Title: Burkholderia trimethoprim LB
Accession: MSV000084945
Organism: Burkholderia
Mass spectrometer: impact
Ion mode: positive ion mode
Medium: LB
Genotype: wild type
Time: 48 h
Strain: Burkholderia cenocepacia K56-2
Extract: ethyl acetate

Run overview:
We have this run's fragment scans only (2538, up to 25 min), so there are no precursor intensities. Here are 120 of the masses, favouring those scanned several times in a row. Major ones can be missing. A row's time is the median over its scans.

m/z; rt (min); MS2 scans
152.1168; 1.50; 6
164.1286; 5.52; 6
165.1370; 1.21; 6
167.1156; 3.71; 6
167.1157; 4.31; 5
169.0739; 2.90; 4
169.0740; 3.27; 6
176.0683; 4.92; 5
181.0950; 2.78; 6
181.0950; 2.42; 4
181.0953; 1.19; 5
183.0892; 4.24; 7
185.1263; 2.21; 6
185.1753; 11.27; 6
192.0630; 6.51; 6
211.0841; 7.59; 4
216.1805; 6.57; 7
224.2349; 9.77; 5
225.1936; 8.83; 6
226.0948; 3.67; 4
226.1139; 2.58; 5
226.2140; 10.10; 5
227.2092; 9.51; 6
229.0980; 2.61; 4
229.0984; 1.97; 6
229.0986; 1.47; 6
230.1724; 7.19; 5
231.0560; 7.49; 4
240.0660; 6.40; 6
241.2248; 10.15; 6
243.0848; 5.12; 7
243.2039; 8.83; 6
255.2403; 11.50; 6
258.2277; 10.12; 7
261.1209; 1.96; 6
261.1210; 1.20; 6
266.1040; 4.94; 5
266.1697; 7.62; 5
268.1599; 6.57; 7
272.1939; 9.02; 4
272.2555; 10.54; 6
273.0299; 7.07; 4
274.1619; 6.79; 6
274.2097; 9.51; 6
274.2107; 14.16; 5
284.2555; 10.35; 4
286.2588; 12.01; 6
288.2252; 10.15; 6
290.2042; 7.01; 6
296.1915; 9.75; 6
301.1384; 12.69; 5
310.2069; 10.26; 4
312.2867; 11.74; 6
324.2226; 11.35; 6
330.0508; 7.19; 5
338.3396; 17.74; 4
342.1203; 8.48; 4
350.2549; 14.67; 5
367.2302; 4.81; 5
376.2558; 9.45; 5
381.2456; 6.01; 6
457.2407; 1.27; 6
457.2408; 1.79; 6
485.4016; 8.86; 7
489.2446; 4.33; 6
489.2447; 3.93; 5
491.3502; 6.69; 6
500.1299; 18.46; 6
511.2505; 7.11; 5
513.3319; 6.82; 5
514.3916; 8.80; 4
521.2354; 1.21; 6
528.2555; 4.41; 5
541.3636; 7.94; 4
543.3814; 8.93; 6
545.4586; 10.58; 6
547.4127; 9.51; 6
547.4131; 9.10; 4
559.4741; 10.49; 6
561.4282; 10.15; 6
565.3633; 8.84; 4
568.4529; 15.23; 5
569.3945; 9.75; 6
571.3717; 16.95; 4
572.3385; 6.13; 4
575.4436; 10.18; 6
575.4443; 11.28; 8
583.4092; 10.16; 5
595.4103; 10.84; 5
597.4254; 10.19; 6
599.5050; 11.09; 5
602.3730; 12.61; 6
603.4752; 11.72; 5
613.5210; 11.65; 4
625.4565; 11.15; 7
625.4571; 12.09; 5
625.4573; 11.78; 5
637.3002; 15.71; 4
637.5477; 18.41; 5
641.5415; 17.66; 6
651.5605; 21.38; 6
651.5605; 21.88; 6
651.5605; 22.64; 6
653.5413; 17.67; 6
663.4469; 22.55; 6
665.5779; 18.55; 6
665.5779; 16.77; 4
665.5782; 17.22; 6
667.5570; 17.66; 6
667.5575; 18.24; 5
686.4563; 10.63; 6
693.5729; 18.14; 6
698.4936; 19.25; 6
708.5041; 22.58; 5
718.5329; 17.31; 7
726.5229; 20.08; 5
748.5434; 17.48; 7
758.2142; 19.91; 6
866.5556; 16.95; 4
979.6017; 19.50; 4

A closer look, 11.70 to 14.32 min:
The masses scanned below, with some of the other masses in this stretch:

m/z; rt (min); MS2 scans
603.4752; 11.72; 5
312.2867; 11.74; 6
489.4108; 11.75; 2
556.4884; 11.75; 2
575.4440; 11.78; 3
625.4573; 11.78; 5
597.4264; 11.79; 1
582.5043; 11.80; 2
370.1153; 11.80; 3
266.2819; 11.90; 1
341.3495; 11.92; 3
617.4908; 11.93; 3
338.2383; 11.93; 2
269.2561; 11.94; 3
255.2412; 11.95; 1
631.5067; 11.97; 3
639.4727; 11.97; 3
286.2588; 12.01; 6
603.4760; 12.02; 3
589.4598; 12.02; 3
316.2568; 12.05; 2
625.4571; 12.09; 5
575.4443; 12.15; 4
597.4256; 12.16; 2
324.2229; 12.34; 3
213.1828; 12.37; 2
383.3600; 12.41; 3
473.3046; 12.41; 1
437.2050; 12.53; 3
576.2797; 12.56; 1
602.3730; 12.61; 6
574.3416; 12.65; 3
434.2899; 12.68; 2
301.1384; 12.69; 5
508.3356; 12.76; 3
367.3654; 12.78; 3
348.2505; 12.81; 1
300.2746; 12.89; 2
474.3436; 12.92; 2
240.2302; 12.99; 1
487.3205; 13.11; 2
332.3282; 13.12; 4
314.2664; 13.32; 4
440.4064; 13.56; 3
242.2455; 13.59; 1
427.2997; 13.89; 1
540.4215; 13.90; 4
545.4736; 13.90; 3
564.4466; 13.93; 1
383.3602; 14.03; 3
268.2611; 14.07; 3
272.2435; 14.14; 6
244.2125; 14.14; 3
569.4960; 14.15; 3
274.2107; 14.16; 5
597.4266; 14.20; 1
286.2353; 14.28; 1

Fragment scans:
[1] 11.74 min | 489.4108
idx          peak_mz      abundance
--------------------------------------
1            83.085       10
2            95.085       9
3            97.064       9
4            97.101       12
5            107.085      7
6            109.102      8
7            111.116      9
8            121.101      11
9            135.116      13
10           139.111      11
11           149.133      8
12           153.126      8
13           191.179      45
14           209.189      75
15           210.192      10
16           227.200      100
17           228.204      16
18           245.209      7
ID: Composition C28H57O6+; not identified further. (p = 1.00). Likely class: Fatty Acyls.
Fragment ions: m/z 227.200 C14H27O2+ | m/z 209.189 C14H25O+ | m/z 191.179 C14H23+ | m/z 153.126 C10H17O+ | m/z 149.133 C11H17+ | m/z 139.111 C9H15O+ | m/z 135.116 C10H15+ | m/z 121.101 C9H13+ | m/z 111.116 C8H15+ | m/z 107.085 C8H11+ | m/z 97.101 C7H13+ | m/z 97.064 C6H9O+ | m/z 95.085 C7H11+ | m/z 83.085 C6H11+

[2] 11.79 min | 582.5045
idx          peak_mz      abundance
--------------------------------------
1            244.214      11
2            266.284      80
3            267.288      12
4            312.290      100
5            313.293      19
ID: Composition C35H68NO5+; not identified further. (p = 0.94).
Fragment ions: m/z 312.290 C19H38NO2+ | m/z 266.284 C18H36N+

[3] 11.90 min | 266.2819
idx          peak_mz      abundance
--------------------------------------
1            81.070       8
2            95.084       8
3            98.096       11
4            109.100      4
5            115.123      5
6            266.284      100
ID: Composition C18H36N+; not identified further. (p = 1.00).
Fragment ions: m/z 266.284 C18H36N+ (precursor) | m/z 109.100 C8H13+ | m/z 98.096 C6H12N+ | m/z 95.084 C7H11+ | m/z 81.070 C6H9+

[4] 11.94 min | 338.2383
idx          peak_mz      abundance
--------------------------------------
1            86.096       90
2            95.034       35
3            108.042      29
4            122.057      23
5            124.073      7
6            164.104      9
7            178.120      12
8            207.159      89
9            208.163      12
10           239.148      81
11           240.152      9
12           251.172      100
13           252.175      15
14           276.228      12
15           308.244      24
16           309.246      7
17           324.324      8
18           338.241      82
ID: C16H33N3NaO3+; most likely C16H33N3O3 as [M+Na]+. No structure assigned. This ion alone may not settle the call. (p = 0.73).
Fragment ions: m/z 338.241 C16H33N3NaO3+ (precursor) | m/z 251.172 C12H24N2NaO2+ loss of C4H9NO | m/z 178.120 C9H17NNaO+ | m/z 164.104 C8H15NNaO+ | m/z 124.073 C5H11NNaO+ | m/z 122.057 C5H9NNaO+ | m/z 108.042 C4H7NNaO+ | m/z 86.096 C5H12N+

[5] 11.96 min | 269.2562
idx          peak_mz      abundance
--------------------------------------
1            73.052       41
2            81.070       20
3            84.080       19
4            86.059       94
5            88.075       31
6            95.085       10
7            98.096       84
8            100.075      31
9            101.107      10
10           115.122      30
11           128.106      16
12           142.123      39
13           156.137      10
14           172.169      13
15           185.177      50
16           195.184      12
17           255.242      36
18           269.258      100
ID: Composition C16H33N2O+; not identified further. (p = 0.93).
Fragment ions: m/z 269.258 C16H33N2O+ (precursor) | m/z 255.242 C15H31N2O+ loss of CH2 | m/z 195.184 C12H23N2+ loss of C4H10O | m/z 172.169 C10H22NO+ loss of C6H11N | m/z 142.123 C8H16NO+ | m/z 128.106 C7H14NO+ | m/z 115.122 C6H15N2+ | m/z 101.107 C5H13N2+ | m/z 100.075 C5H10NO+ | m/z 98.096 C6H12N+ | m/z 95.085 C7H11+ | m/z 88.075 C4H10NO+ | m/z 86.059 C4H8NO+ | m/z 84.080 C5H10N+ | m/z 81.070 C6H9+

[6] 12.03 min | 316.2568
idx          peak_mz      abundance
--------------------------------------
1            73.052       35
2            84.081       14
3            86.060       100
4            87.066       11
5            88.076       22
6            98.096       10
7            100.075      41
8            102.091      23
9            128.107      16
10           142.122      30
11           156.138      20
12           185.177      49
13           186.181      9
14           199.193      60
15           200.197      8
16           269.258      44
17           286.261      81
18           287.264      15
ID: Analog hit: Fragin | CCCCCCCC(=O)NCC(C(C)C)[N+]([O-])=NO | [M+H]+ | delta +42.0470 | +C3H6. So [M+H]+ of C16H33N3O3. Suggests C3H6 more (longer chain). The link is tentative.
Fragment ions: m/z 156.138 C9H18NO+ | m/z 142.122 C8H16NO+ | m/z 128.107 C7H14NO+ | m/z 100.075 C5H10NO+ | m/z 88.076 C4H10NO+ | m/z 86.060 C4H8NO+ | m/z 84.081 C5H10N+

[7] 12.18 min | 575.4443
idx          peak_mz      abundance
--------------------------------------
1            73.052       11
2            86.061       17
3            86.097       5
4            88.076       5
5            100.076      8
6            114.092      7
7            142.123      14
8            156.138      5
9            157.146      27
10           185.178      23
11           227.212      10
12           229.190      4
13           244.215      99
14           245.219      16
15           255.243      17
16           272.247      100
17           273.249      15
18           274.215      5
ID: Small ions: 156.138 C9H18NO+, 142.123 C8H16NO+, 114.092 C6H12NO+, 100.076 C5H10NO+, 88.076 C4H10NO+.

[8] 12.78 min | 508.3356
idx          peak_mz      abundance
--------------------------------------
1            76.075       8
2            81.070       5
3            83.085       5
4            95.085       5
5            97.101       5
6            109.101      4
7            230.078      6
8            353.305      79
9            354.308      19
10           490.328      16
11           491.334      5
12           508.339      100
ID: C25H51NO7P+; most likely C25H50NO7P as [M+H]+. No structure assigned. (p = 0.80).
Possible structures for C25H50NO7P [M+H]+ (probability): CCCCCCCCCC=CCCCCCCCC(=O)OCC(O)COP(=O)(O)OCCNC (in silico) (0.15) | CCCCCCC1CC1CCCCCCCCCC(=O)OCC(O)COP(=O)(O)OCCNC (in silico) (0.04) | none of these (0.81)
Fragment ions: m/z 508.339 C25H51NO7P+ (precursor) | m/z 490.328 C25H49NO6P+ loss of H2O | m/z 353.305 C22H41O3+ | m/z 230.078 C6H17NO6P+ | m/z 109.101 C8H13+ | m/z 97.101 C7H13+ | m/z 95.085 C7H11+ | m/z 83.085 C6H11+ | m/z 81.070 C6H9+ | m/z 76.075 C3H10NO+

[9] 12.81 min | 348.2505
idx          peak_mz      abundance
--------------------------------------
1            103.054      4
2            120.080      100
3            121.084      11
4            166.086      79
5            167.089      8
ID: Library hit: N-Dodecanoylphenylalanine; C21H33NO3; [M+H]+; CCCCCCCCCCCC(=O)NC(Cc1ccccc1)C(=O)O. Chain, branch and double-bond positions are not determined.
Fragment ions: m/z 166.086 C9H12NO2+ | m/z 120.080 C8H10N+ | m/z 103.054 C8H7+

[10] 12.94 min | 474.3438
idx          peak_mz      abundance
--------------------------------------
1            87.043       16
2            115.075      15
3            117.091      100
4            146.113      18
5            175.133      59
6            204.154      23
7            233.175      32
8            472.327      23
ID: Small ions: 117.091 C6H13O2+, 115.075 C6H11O2+, 87.043 C4H7O2+.

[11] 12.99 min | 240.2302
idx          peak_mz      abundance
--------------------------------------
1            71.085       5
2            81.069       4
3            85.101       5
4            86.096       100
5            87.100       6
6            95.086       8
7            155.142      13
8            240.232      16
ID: Composition C15H30NO+; not identified further. (p = 1.00). Likely class: Fatty Acyls.
Fragment ions: m/z 240.232 C15H30NO+ (precursor) | m/z 155.142 C10H19O+ loss of C5H11N | m/z 95.086 C7H11+ | m/z 86.096 C5H12N+ | m/z 85.101 C6H13+ | m/z 81.069 C6H9+ | m/z 71.085 C5H11+

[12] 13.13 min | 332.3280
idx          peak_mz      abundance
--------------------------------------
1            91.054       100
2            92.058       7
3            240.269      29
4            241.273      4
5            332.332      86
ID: [M]+ of C23H42N: Benzyl-dimethyl-tetradecylammonium, CCCCCCCCCCCCCC[N+](C)(C)Cc1ccccc1, or an isomer much like it. (p = 0.94). Likely class: Benzene and substituted derivatives.
Fragment ions: m/z 332.332 C23H42N+ (precursor) | m/z 240.269 C16H34N+ loss of C7H8 | m/z 91.054 C7H7+

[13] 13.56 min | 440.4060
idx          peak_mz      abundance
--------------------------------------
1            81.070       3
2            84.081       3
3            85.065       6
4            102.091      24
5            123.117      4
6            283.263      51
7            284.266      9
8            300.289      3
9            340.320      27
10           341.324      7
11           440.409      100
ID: C27H54NO3+; most likely C27H53NO3 as [M+H]+. No structure assigned. (p = 0.95).
Possible structures for C27H53NO3 [M+H]+ (probability): CCCCCCCCCCCCCCCC(=O)OCCN1C(C)(C)CC(O)CC1(C)C (in silico) (0.21) | none of these (0.79)
Fragment ions: m/z 440.409 C27H54NO3+ (precursor) | m/z 340.320 C21H42NO2+ | m/z 300.289 C18H38NO2+ | m/z 283.263 C18H35O2+ | m/z 123.117 C9H15+ | m/z 102.091 C5H12NO+ | m/z 85.065 C5H9O+ | m/z 84.081 C5H10N+ | m/z 81.070 C6H9+

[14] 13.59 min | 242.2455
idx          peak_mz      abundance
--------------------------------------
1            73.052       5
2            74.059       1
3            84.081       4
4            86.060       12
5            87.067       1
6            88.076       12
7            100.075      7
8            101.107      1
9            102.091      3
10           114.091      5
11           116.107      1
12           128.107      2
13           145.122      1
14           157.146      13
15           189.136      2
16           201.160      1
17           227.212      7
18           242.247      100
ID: C15H32NO+; most likely C15H31NO as [M+H]+. No structure assigned. (p = 0.97).
Fragment ions: m/z 242.247 C15H32NO+ (precursor) | m/z 128.107 C7H14NO+ | m/z 116.107 C6H14NO+ | m/z 114.091 C6H12NO+ | m/z 102.091 C5H12NO+ | m/z 100.075 C5H10NO+ | m/z 88.076 C4H10NO+ | m/z 86.060 C4H8NO+ | m/z 84.081 C5H10N+ | m/z 74.059 C3H8NO+

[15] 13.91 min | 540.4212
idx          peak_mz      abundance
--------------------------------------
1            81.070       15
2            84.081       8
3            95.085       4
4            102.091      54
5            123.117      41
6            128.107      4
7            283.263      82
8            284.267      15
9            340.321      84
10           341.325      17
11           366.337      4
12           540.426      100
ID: C31H58NO6+; most likely C31H57NO6 as [M+H]+. No structure assigned. (p = 0.95). Likely class: Fatty Acyls.
Possible structures for C31H57NO6 [M+H]+ (probability): CCCCCCCCCCCCCCCC(=O)OCCN1C(C)(C)CC(OC(=O)CCC(=O)O)CC1(C)C (in silico) (0.23) | none of these (0.77)
Fragment ions: m/z 540.426 C31H58NO6+ (precursor) | m/z 366.337 C23H44NO2+ | m/z 340.321 C21H42NO2+ | m/z 283.263 C18H35O2+ | m/z 128.107 C7H14NO+ | m/z 123.117 C9H15+ | m/z 102.091 C5H12NO+ | m/z 95.085 C7H11+ | m/z 84.081 C5H10N+ | m/z 81.070 C6H9+

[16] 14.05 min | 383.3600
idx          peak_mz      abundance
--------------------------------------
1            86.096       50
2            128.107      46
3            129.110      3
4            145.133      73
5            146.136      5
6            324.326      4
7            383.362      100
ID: C23H47N2O2+; most likely C23H46N2O2 as [M+H]+. No structure assigned. (p = 0.99).
Possible structures for C23H46N2O2 [M+H]+ (probability): CCCCCCCCCCCCCCCC(=O)NCCCCCNC(C)=O (in silico) (0.19) | none of these (0.81)
Fragment ions: m/z 383.362 C23H47N2O2+ (precursor) | m/z 324.326 C21H42NO+ loss of C2H5NO | m/z 145.133 C7H17N2O+ | m/z 128.107 C7H14NO+ | m/z 86.096 C5H12N+

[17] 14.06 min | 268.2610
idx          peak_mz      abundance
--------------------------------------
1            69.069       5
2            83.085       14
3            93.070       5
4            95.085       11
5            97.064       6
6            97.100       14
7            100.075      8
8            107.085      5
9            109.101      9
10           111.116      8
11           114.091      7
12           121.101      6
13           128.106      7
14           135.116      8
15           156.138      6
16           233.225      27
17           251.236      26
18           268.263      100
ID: Tentatively the lipid FA 17:1 amide (C17H33NO, [M+H]+). (p = 0.53).
Fragment ions: m/z 268.263 C17H34NO+ (precursor) | m/z 251.236 C17H31O+ loss of NH3 | m/z 233.225 C17H29+ loss of H2O + NH3 | m/z 156.138 C9H18NO+ | m/z 135.116 C10H15+ | m/z 128.106 C7H14NO+ | m/z 121.101 C9H13+ | m/z 114.091 C6H12NO+ | m/z 111.116 C8H15+ | m/z 109.101 C8H13+ | m/z 107.085 C8H11+ | m/z 100.075 C5H10NO+ | m/z 97.100 C7H13+ | m/z 97.064 C6H9O+ | m/z 95.085 C7H11+ | m/z 93.070 C7H9+ | m/z 83.085 C6H11+

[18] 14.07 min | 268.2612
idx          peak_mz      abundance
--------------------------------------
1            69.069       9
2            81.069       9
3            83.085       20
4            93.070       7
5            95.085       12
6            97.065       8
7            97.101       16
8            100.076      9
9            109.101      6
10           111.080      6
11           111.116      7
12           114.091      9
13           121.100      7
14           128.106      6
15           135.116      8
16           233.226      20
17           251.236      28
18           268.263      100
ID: Tentatively the lipid FA 17:1 amide (C17H33NO, [M+H]+). (p = 0.58).
Fragment ions: m/z 268.263 C17H34NO+ (precursor) | m/z 251.236 C17H31O+ loss of NH3 | m/z 233.226 C17H29+ loss of H2O + NH3 | m/z 135.116 C10H15+ | m/z 128.106 C7H14NO+ | m/z 121.100 C9H13+ | m/z 114.091 C6H12NO+ | m/z 111.116 C8H15+ | m/z 111.080 C7H11O+ | m/z 109.101 C8H13+ | m/z 100.076 C5H10NO+ | m/z 97.101 C7H13+ | m/z 97.065 C6H9O+ | m/z 95.085 C7H11+ | m/z 93.070 C7H9+ | m/z 83.085 C6H11+ | m/z 81.069 C6H9+ | m/z 69.069 C5H9+

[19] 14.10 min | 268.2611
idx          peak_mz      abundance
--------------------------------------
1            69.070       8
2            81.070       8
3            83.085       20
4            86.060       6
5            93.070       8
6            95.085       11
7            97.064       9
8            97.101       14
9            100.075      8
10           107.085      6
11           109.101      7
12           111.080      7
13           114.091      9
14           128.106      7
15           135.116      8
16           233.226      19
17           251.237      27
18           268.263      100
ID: Composition C17H34NO+; not identified further. (p = 0.99).
Fragment ions: m/z 268.263 C17H34NO+ (precursor) | m/z 251.237 C17H31O+ loss of NH3 | m/z 233.226 C17H29+ loss of H2O + NH3 | m/z 135.116 C10H15+ | m/z 128.106 C7H14NO+ | m/z 114.091 C6H12NO+ | m/z 111.080 C7H11O+ | m/z 109.101 C8H13+ | m/z 107.085 C8H11+ | m/z 100.075 C5H10NO+ | m/z 97.101 C7H13+ | m/z 97.064 C6H9O+ | m/z 95.085 C7H11+ | m/z 93.070 C7H9+ | m/z 86.060 C4H8NO+ | m/z 83.085 C6H11+ | m/z 81.070 C6H9+ | m/z 69.070 C5H9+

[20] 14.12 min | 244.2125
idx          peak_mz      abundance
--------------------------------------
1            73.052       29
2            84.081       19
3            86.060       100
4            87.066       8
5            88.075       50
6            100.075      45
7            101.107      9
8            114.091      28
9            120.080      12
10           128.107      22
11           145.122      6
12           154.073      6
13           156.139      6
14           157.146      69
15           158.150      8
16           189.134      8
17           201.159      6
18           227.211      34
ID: Small ions: 101.107 C5H13N2+.

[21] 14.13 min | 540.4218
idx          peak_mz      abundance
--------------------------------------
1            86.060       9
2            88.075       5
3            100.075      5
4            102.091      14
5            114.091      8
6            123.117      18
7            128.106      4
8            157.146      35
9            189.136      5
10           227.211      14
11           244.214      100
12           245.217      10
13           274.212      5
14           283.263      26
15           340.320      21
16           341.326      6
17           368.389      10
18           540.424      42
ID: C31H58NO6+; most likely C31H57NO6 as [M+H]+. No structure assigned. (p = 0.80). Likely class: Fatty Acyls. This scan alone may not settle the call.
Possible structures for C31H57NO6 [M+H]+ (probability): CCCCCCCCCCCCCCCC(=O)OCCN1C(C)(C)CC(OC(=O)CCC(=O)O)CC1(C)C (in silico) (0.18) | none of these (0.82)
Fragment ions: m/z 540.424 C31H58NO6+ (precursor) | m/z 368.389 C24H50NO+ | m/z 340.320 C21H42NO2+ | m/z 283.263 C18H35O2+ | m/z 128.106 C7H14NO+ | m/z 123.117 C9H15+ | m/z 114.091 C6H12NO+ | m/z 102.091 C5H12NO+ | m/z 100.075 C5H10NO+ | m/z 88.075 C4H10NO+ | m/z 86.060 C4H8NO+

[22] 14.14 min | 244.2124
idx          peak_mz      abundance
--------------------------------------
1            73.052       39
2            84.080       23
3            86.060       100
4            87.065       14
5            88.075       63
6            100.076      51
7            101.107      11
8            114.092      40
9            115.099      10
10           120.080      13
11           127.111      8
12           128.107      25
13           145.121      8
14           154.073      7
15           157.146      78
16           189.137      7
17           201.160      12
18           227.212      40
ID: Small ions: 101.107 C5H13N2+.

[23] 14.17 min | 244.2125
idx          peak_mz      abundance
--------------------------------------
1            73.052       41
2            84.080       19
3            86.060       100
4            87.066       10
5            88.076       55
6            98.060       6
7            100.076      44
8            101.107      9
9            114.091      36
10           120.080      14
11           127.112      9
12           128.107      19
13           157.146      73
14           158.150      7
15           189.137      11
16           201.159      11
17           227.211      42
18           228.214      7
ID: Small ions: 101.107 C5H13N2+.

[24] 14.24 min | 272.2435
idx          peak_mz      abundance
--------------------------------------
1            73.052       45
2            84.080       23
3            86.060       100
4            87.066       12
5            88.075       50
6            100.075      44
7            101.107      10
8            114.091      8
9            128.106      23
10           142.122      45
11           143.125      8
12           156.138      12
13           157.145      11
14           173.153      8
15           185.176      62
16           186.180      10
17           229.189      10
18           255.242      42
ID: Small ions: 101.107 C5H13N2+.

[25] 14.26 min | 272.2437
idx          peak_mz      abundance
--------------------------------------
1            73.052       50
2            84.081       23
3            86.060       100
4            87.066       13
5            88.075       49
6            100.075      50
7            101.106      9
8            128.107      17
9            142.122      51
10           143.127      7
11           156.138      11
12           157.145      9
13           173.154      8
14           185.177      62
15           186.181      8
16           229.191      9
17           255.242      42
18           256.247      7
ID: Small ions: 101.106 C5H13N2+.

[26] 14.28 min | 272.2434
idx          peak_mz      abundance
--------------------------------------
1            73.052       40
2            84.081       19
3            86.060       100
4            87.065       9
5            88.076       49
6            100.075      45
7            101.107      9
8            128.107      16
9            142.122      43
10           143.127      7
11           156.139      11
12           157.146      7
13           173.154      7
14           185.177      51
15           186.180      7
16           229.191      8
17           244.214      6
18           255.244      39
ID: Small ions: 101.107 C5H13N2+.

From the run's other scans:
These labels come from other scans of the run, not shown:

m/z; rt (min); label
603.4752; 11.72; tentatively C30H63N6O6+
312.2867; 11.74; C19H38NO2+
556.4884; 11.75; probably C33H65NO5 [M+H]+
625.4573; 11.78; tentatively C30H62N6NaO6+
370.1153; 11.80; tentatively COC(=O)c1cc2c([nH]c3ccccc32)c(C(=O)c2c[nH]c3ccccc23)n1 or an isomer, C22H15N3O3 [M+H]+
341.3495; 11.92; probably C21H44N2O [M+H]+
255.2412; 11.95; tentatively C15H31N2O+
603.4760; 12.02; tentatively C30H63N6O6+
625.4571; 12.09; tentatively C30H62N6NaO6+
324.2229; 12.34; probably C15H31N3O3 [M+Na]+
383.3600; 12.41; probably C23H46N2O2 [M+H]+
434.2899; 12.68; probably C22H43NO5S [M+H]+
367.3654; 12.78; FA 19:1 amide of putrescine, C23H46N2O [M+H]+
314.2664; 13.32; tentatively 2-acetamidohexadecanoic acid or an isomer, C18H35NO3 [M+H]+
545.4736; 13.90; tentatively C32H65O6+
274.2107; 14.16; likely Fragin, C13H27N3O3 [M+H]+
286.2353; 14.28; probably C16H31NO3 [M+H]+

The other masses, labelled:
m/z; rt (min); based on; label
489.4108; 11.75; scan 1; C28H57O6+
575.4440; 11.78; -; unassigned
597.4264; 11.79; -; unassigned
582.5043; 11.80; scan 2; C35H68NO5+
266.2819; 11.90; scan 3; C18H36N+
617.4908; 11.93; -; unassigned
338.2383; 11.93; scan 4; probably C16H33N3O3 [M+Na]+
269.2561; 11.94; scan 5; C16H33N2O+
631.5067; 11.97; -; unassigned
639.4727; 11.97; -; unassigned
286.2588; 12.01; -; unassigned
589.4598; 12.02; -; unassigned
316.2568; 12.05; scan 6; probably C16H33N3O3 [M+H]+
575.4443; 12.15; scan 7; unassigned
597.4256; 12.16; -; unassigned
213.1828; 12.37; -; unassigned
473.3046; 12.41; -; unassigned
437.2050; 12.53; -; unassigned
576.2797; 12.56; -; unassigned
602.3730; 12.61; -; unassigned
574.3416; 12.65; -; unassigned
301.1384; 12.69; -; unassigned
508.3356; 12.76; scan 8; probably C25H50NO7P [M+H]+
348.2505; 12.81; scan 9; putatively N-Dodecanoylphenylalanine or an isomer, C21H33NO3 [M+H]+
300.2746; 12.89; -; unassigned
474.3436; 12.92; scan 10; unassigned
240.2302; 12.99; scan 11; C15H30NO+
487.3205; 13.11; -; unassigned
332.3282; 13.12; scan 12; Benzyl-dimethyl-tetradecylammonium or an isomer, C23H42N [M]+, usually a lab contaminant
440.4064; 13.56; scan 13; probably C27H53NO3 [M+H]+
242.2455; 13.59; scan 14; probably C15H31NO [M+H]+
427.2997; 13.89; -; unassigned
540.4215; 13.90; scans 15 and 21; probably C31H57NO6 [M+H]+
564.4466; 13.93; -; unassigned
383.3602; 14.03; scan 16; probably C23H46N2O2 [M+H]+
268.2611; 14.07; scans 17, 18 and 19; tentatively FA 17:1 amide, C17H33NO [M+H]+, usually a lab contaminant
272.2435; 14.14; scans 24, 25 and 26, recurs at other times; unassigned (perhaps background, or a peak's tail)
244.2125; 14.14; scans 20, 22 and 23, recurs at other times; unassigned (perhaps background, or a peak's tail)
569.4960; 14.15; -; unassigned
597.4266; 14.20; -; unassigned